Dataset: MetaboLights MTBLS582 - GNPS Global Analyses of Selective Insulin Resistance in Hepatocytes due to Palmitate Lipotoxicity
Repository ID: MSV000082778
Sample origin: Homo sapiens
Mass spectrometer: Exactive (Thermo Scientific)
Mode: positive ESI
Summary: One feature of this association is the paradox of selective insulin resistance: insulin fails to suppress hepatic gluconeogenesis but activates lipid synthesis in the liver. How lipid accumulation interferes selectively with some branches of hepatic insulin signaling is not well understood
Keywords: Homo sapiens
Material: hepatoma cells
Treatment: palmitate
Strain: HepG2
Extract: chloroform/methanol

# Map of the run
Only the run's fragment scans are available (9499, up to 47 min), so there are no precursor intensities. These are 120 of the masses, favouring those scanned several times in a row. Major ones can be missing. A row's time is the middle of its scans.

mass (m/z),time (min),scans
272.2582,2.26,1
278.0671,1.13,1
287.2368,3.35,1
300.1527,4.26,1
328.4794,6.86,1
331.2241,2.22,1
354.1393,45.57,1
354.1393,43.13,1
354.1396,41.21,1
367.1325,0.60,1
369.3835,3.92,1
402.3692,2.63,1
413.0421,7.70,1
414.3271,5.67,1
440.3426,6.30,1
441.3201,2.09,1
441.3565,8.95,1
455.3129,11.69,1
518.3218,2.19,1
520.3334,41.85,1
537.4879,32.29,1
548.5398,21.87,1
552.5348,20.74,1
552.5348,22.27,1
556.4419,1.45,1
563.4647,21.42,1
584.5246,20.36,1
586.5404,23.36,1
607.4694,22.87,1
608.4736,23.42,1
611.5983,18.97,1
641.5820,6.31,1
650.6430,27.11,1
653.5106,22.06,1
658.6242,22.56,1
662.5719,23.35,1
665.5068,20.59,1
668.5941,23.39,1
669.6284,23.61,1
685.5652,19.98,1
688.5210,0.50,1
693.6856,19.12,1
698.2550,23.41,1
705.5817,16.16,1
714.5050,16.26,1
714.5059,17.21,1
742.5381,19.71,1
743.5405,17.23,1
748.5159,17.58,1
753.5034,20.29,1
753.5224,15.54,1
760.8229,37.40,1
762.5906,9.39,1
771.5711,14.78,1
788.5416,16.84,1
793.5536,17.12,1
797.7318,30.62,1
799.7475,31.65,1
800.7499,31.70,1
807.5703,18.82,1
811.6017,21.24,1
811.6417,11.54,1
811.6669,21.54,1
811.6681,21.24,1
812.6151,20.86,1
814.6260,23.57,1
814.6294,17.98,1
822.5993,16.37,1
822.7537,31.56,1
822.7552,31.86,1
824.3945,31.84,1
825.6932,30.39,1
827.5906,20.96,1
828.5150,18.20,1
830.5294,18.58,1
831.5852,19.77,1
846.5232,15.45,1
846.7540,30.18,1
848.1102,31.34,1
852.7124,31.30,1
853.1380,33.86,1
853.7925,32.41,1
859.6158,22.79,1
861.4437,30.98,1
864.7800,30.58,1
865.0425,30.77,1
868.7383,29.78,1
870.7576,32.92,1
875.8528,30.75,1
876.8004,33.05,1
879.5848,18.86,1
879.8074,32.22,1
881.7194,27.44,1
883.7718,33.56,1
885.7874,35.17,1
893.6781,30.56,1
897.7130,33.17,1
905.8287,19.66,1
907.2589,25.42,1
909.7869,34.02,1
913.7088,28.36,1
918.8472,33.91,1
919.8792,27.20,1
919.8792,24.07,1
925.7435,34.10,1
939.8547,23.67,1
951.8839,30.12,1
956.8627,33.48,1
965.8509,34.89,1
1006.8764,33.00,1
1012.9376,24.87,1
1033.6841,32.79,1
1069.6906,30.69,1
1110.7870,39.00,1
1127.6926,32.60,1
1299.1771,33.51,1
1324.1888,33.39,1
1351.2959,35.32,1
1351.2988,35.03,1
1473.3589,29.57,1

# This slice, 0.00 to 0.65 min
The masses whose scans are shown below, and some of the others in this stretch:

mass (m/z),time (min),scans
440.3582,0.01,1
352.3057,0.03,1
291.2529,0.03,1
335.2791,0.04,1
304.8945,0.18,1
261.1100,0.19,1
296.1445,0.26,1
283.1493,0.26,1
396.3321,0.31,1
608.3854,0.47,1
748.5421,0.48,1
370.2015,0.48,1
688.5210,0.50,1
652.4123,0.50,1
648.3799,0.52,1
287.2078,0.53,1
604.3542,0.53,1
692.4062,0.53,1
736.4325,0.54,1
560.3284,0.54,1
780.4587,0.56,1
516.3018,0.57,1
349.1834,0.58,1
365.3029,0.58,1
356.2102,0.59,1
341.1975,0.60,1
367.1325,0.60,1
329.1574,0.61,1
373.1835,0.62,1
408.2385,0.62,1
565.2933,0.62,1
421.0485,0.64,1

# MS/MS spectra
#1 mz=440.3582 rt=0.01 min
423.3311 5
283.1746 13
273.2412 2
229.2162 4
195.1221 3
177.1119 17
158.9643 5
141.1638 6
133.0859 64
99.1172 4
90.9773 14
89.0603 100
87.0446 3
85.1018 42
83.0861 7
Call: Ion C22H50NO7+, likely [M+NH4]+ of C22H46O7; structure open. Estimated probability 0.98. Class: Organooxygen compounds.
Peaks: 83.0861 = C6H11+ | 85.1018 = C6H13+ | 89.0603 = C4H9O2+ | 133.0859 = C6H13O3+ | 141.1638 = C10H21+ | 177.1119 = C8H17O4+ | 229.2162 = C14H29O2+
Ranked candidates for C22H46O7 [M+NH4]+: CCCCCCCCCCOCCOCCOCCOCCOCCOCCO, p=45% | CC(C)CCCCCCCOCCOCCOCCOCCOCCOCCO, p=6% | something else, p=49%

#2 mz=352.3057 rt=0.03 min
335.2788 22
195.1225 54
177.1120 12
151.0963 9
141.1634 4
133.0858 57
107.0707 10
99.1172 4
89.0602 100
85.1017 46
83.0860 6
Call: Ion C18H42NO5+, likely [M+NH4]+ of C18H38O5; structure open. Estimated probability 0.99. Class: Organooxygen compounds.
Peaks: 83.0860 = C6H11+ | 85.1017 = C6H13+ | 107.0707 = C4H11O3+ | 151.0963 = C6H15O4+ | 195.1225 = C8H19O5+
Ranked candidates for C18H38O5 [M+NH4]+: 2-[2-[2-(2-decoxyethoxy)ethoxy]ethoxy]ethanol, CCCCCCCCCCOCCOCCOCCOCCO, p=20% | 2-[2-[2-[2-(8-methylnonoxy)ethoxy]ethoxy]ethoxy]ethanol, CC(C)CCCCCCCOCCOCCOCCOCCO, p=5% | something else, p=75%

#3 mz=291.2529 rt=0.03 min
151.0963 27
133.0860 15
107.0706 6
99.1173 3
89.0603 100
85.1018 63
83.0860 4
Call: Ion C16H35O4+, likely [M+H]+ of C16H34O4; structure open. Estimated probability 1.00. Class: Organooxygen compounds.
Peaks: 85.1018 = C6H13+ | 107.0706 = C4H11O3+ | 151.0963 = C6H15O4+

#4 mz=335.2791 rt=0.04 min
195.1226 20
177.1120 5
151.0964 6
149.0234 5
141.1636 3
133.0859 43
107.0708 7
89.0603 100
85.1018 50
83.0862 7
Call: The ion is C18H39O5+. Estimated probability 1.00. Class: Organooxygen compounds.
Peaks: 83.0862 = C6H11+ | 85.1018 = C6H13+ | 107.0708 = C4H11O3+ | 151.0964 = C6H15O4+ | 195.1226 = C8H19O5+

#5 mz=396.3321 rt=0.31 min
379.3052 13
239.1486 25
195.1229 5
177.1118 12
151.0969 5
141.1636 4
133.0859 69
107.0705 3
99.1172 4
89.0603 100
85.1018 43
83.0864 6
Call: Ion C20H46NO6+, likely [M+NH4]+ of C20H42O6; structure open. Estimated probability 0.97. Class: Organooxygen compounds.
Peaks: 83.0864 = C6H11+ | 85.1018 = C6H13+ | 89.0603 = C4H9O2+ | 133.0859 = C6H13O3+ | 141.1636 = C10H21+ | 151.0969 = C6H15O4+ | 177.1118 = C8H17O4+ | 195.1229 = C8H19O5+
Ranked candidates for C20H42O6 [M+NH4]+: 2-[2-[2-[2-(2-decoxyethoxy)ethoxy]ethoxy]ethoxy]ethanol, CCCCCCCCCCOCCOCCOCCOCCOCCO, p=52% | CCCCC(C)CCCCOCCOCCOCCOCCOCCO, p=6% | CCCCCCC(C)CCOCCOCCOCCOCCOCCO, p=5% | CC(C)CCCCCCCOCCOCCOCCOCCOCCO, p=4% | CCCCCC(C)CCCOCCOCCOCCOCCOCCO, p=4% | something else, p=29%

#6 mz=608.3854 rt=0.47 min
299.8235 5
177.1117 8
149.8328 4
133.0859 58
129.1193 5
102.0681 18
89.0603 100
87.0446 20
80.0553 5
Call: C26H54O14, seen as [M+NH4]+; assigned to HO-PEG13-OH, OCCOCCOCCOCCOCCOCCOCCOCCOCCOCCOCCOCCOCCO. Estimated probability 0.95. Class: Organooxygen compounds.
Peaks: 87.0446 = C4H7O2+ | 89.0603 = C4H9O2+ | 133.0859 = C6H13O3+
Ranked candidates for C26H54O14 [M+NH4]+: HO-PEG13-OH, OCCOCCOCCOCCOCCOCCOCCOCCOCCOCCOCCOCCOCCO, p=95% | something else, p=5%

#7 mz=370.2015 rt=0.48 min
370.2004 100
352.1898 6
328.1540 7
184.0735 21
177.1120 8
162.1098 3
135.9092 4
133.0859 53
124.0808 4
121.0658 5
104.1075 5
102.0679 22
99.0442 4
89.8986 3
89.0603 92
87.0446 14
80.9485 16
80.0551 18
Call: Fragments with one fitting formula: 133.0859 C6H13O3+, 121.0658 C8H9O+, 89.0603 C4H9O2+, 87.0446 C4H7O2+. Often a marker: 133.0859 (polyethylene glycol unit), 89.0603 (polyethylene glycol unit); isomers are possible.

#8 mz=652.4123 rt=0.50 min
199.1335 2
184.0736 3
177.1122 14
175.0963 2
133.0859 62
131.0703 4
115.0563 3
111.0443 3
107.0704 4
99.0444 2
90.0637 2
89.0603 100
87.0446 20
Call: [M+NH4]+ of C28H58O15; best candidate, uncertain: HO-PEG14-OH, OCCOCCOCCOCCOCCOCCOCCOCCOCCOCCOCCOCCOCCOCCO. Estimated probability 0.57. Class: Organooxygen compounds.
Peaks: 87.0446 = C4H7O2+ | 89.0603 = C4H9O2+ | 133.0859 = C6H13O3+ | 177.1122 = C8H17O4+
Ranked candidates for C28H58O15 [M+NH4]+: HO-PEG14-OH, OCCOCCOCCOCCOCCOCCOCCOCCOCCOCCOCCOCCOCCOCCO, p=57% | something else, p=43%

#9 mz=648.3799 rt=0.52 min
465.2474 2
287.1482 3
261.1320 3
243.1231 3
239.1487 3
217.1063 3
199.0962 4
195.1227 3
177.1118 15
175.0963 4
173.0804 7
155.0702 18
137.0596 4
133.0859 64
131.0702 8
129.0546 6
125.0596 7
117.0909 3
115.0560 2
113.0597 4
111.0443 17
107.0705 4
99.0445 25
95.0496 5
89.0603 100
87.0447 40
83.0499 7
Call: Ion C28H58NO15+, likely [M+NH4]+ of C28H54O15; structure open. Estimated probability 0.97.
Peaks: 83.0499 = C5H7O+ | 87.0447 = C4H7O2+ | 89.0603 = C4H9O2+ | 95.0496 = C6H7O+ | 99.0445 = C5H7O2+ | 111.0443 = C6H7O2+ | 113.0597 = C6H9O2+ | 125.0596 = C7H9O2+ | 129.0546 = C6H9O3+ | 131.0702 = C6H11O3+ | 133.0859 = C6H13O3+ | 137.0596 = C8H9O2+ | 155.0702 = C8H11O3+ | 177.1118 = C8H17O4+
Ranked candidates for C28H54O15 [M+NH4]+: OCCOCCOCCOCCOCCOCCOC1COC2C(OCCOCCOCCOCCOCCO)COC12 (in silico), p=14% | something else, p=86%

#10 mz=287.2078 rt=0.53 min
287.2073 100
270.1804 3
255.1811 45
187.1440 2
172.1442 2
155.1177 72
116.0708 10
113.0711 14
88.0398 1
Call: Fragments with one fitting formula: 116.0708 C5H10NO2+, 113.0711 C5H9N2O+.

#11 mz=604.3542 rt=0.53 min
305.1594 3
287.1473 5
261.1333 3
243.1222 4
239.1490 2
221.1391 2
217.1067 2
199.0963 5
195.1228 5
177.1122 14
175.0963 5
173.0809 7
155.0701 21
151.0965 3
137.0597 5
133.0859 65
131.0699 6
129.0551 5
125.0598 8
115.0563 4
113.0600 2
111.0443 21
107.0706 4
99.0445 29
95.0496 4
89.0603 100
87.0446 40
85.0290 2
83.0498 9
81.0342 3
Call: Ion C26H54NO14+, likely [M+NH4]+ of C26H50O14; structure open. Estimated probability 0.97.
Peaks: 83.0498 = C5H7O+ | 87.0446 = C4H7O2+ | 89.0603 = C4H9O2+ | 99.0445 = C5H7O2+ | 111.0443 = C6H7O2+ | 125.0598 = C7H9O2+ | 129.0551 = C6H9O3+ | 131.0699 = C6H11O3+ | 133.0859 = C6H13O3+ | 137.0597 = C8H9O2+ | 155.0701 = C8H11O3+ | 173.0809 = C8H13O4+ | 175.0963 = C8H15O4+ | 177.1122 = C8H17O4+ | 195.1228 = C8H19O5+ | 199.0963 = C10H15O4+

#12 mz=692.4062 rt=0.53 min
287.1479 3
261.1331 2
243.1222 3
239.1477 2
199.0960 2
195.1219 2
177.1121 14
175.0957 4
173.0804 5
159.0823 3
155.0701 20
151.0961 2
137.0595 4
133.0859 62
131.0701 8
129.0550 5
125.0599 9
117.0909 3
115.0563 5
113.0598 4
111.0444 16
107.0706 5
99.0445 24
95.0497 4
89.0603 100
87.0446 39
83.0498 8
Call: Ion C30H62NO16+, likely [M+NH4]+ of C30H58O16; structure open. Estimated probability 0.98.
Peaks: 83.0498 = C5H7O+ | 87.0446 = C4H7O2+ | 89.0603 = C4H9O2+ | 95.0497 = C6H7O+ | 99.0445 = C5H7O2+ | 107.0706 = C4H11O3+ | 111.0444 = C6H7O2+ | 113.0598 = C6H9O2+ | 125.0599 = C7H9O2+ | 129.0550 = C6H9O3+ | 131.0701 = C6H11O3+ | 133.0859 = C6H13O3+ | 155.0701 = C8H11O3+ | 177.1121 = C8H17O4+

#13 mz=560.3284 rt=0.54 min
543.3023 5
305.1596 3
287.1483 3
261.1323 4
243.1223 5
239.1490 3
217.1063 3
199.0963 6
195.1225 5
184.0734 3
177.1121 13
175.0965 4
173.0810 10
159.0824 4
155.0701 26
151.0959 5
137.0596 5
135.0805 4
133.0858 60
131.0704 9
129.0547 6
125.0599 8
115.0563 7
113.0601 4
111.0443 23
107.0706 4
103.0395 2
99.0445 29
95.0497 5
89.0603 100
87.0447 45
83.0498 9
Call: Ion C24H50NO13+, likely [M+NH4]+ of C24H46O13; structure open. Estimated probability 0.97.
Peaks: 83.0498 = C5H7O+ | 87.0447 = C4H7O2+ | 89.0603 = C4H9O2+ | 95.0497 = C6H7O+ | 99.0445 = C5H7O2+ | 111.0443 = C6H7O2+ | 113.0601 = C6H9O2+ | 125.0599 = C7H9O2+ | 129.0547 = C6H9O3+ | 131.0704 = C6H11O3+ | 133.0858 = C6H13O3+ | 135.0805 = C9H11O+ | 137.0596 = C8H9O2+ | 155.0701 = C8H11O3+ | 173.0810 = C8H13O4+ | 177.1121 = C8H17O4+ | 195.1225 = C8H19O5+ | 199.0963 = C10H15O4+ | 543.3023 = C24H47O13+

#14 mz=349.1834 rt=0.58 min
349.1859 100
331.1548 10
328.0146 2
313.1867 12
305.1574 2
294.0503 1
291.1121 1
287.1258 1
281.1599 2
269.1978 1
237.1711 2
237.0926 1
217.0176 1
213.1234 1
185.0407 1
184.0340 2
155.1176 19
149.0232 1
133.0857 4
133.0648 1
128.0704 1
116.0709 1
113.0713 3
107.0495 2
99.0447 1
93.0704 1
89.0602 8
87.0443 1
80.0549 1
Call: The ion is C14H30NaO8+. This ion alone may not settle the call.

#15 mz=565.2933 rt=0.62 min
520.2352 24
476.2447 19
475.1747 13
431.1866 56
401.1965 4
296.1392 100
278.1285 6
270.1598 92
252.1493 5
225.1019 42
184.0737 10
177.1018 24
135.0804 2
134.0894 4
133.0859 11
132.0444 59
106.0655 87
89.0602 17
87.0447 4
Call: Fragments with one fitting formula: 132.0444 C8H6NO+, 106.0655 C7H8N+, 89.0602 C4H9O2+. Often a marker: 89.0602 (polyethylene glycol unit); isomers are possible.

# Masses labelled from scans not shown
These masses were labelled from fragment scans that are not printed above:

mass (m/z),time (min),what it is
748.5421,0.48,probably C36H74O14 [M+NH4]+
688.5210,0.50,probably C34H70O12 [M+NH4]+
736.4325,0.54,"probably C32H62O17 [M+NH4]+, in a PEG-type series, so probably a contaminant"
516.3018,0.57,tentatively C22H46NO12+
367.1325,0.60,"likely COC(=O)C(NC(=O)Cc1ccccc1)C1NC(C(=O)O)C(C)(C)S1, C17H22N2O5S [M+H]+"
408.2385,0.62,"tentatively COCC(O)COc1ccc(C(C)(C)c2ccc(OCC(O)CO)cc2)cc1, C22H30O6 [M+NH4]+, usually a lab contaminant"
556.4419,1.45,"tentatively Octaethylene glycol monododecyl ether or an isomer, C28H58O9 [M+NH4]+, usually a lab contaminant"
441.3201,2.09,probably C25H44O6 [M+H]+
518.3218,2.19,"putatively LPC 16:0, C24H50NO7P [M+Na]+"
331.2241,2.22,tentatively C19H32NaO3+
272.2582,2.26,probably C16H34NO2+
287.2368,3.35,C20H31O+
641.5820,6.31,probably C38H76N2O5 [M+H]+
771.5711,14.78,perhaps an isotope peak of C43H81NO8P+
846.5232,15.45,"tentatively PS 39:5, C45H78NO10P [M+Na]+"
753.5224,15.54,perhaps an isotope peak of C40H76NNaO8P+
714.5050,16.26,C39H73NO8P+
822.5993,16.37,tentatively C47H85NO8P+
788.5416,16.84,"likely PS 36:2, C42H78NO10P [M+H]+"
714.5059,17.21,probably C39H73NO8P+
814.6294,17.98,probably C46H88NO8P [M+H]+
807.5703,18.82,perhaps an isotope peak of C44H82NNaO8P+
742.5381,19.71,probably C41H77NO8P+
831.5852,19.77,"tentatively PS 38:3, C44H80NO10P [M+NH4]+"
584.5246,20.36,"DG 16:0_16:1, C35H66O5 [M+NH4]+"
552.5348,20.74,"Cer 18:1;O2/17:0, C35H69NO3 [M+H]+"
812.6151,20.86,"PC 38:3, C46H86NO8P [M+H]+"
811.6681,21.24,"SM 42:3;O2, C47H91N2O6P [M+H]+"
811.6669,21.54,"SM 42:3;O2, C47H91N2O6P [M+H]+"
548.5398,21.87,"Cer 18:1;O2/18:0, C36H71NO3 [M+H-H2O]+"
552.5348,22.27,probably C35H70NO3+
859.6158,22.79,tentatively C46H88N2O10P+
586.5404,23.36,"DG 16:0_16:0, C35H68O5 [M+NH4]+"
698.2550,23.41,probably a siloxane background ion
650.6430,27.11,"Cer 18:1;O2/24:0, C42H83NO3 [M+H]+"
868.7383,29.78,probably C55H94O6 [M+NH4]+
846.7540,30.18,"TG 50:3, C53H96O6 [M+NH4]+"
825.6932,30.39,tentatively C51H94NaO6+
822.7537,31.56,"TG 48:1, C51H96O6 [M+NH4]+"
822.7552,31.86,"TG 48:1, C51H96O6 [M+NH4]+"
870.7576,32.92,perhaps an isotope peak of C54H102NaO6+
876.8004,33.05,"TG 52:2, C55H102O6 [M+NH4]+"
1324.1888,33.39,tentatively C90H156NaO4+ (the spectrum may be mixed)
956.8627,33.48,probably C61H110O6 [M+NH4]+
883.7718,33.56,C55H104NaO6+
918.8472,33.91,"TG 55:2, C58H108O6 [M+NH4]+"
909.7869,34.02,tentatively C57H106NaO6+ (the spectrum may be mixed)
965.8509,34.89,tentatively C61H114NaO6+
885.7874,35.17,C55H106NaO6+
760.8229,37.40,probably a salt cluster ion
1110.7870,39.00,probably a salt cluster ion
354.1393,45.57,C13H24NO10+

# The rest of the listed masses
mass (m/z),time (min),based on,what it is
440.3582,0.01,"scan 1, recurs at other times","probably C22H46O7 [M+NH4]+ (perhaps background, or a peak's tail)"
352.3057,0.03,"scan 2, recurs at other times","probably C18H38O5 [M+NH4]+ (perhaps background, or a peak's tail)"
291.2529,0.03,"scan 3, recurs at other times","probably C16H34O4 [M+H]+ (perhaps background, or a peak's tail)"
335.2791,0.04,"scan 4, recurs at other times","C18H39O5+ (perhaps background, or a peak's tail)"
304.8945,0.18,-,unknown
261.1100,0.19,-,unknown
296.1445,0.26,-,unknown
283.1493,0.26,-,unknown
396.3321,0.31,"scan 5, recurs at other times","probably C20H42O6 [M+NH4]+ (perhaps background, or a peak's tail)"
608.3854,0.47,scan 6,"HO-PEG13-OH, C26H54O14 [M+NH4]+, usually a lab contaminant"
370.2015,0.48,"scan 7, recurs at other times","unknown (perhaps background, or a peak's tail)"
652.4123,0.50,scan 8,"tentatively HO-PEG14-OH, C28H58O15 [M+NH4]+, usually a lab contaminant"
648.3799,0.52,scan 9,"probably C28H54O15 [M+NH4]+, in a PEG-type series, so probably a contaminant"
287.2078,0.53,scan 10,unknown
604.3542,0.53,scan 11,"probably C26H50O14 [M+NH4]+, in a PEG-type series, so probably a contaminant"
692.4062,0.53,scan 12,"probably C30H58O16 [M+NH4]+, in a PEG-type series, so probably a contaminant"
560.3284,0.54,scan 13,"probably C24H46O13 [M+NH4]+, in a PEG-type series, so probably a contaminant"
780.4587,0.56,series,"probably an ethoxylated polymer, in a series 44.026 Da apart in neutral mass"
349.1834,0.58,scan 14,probably C14H30NaO8+
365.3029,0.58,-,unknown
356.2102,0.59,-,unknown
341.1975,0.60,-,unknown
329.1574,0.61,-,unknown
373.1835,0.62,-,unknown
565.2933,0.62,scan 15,unknown
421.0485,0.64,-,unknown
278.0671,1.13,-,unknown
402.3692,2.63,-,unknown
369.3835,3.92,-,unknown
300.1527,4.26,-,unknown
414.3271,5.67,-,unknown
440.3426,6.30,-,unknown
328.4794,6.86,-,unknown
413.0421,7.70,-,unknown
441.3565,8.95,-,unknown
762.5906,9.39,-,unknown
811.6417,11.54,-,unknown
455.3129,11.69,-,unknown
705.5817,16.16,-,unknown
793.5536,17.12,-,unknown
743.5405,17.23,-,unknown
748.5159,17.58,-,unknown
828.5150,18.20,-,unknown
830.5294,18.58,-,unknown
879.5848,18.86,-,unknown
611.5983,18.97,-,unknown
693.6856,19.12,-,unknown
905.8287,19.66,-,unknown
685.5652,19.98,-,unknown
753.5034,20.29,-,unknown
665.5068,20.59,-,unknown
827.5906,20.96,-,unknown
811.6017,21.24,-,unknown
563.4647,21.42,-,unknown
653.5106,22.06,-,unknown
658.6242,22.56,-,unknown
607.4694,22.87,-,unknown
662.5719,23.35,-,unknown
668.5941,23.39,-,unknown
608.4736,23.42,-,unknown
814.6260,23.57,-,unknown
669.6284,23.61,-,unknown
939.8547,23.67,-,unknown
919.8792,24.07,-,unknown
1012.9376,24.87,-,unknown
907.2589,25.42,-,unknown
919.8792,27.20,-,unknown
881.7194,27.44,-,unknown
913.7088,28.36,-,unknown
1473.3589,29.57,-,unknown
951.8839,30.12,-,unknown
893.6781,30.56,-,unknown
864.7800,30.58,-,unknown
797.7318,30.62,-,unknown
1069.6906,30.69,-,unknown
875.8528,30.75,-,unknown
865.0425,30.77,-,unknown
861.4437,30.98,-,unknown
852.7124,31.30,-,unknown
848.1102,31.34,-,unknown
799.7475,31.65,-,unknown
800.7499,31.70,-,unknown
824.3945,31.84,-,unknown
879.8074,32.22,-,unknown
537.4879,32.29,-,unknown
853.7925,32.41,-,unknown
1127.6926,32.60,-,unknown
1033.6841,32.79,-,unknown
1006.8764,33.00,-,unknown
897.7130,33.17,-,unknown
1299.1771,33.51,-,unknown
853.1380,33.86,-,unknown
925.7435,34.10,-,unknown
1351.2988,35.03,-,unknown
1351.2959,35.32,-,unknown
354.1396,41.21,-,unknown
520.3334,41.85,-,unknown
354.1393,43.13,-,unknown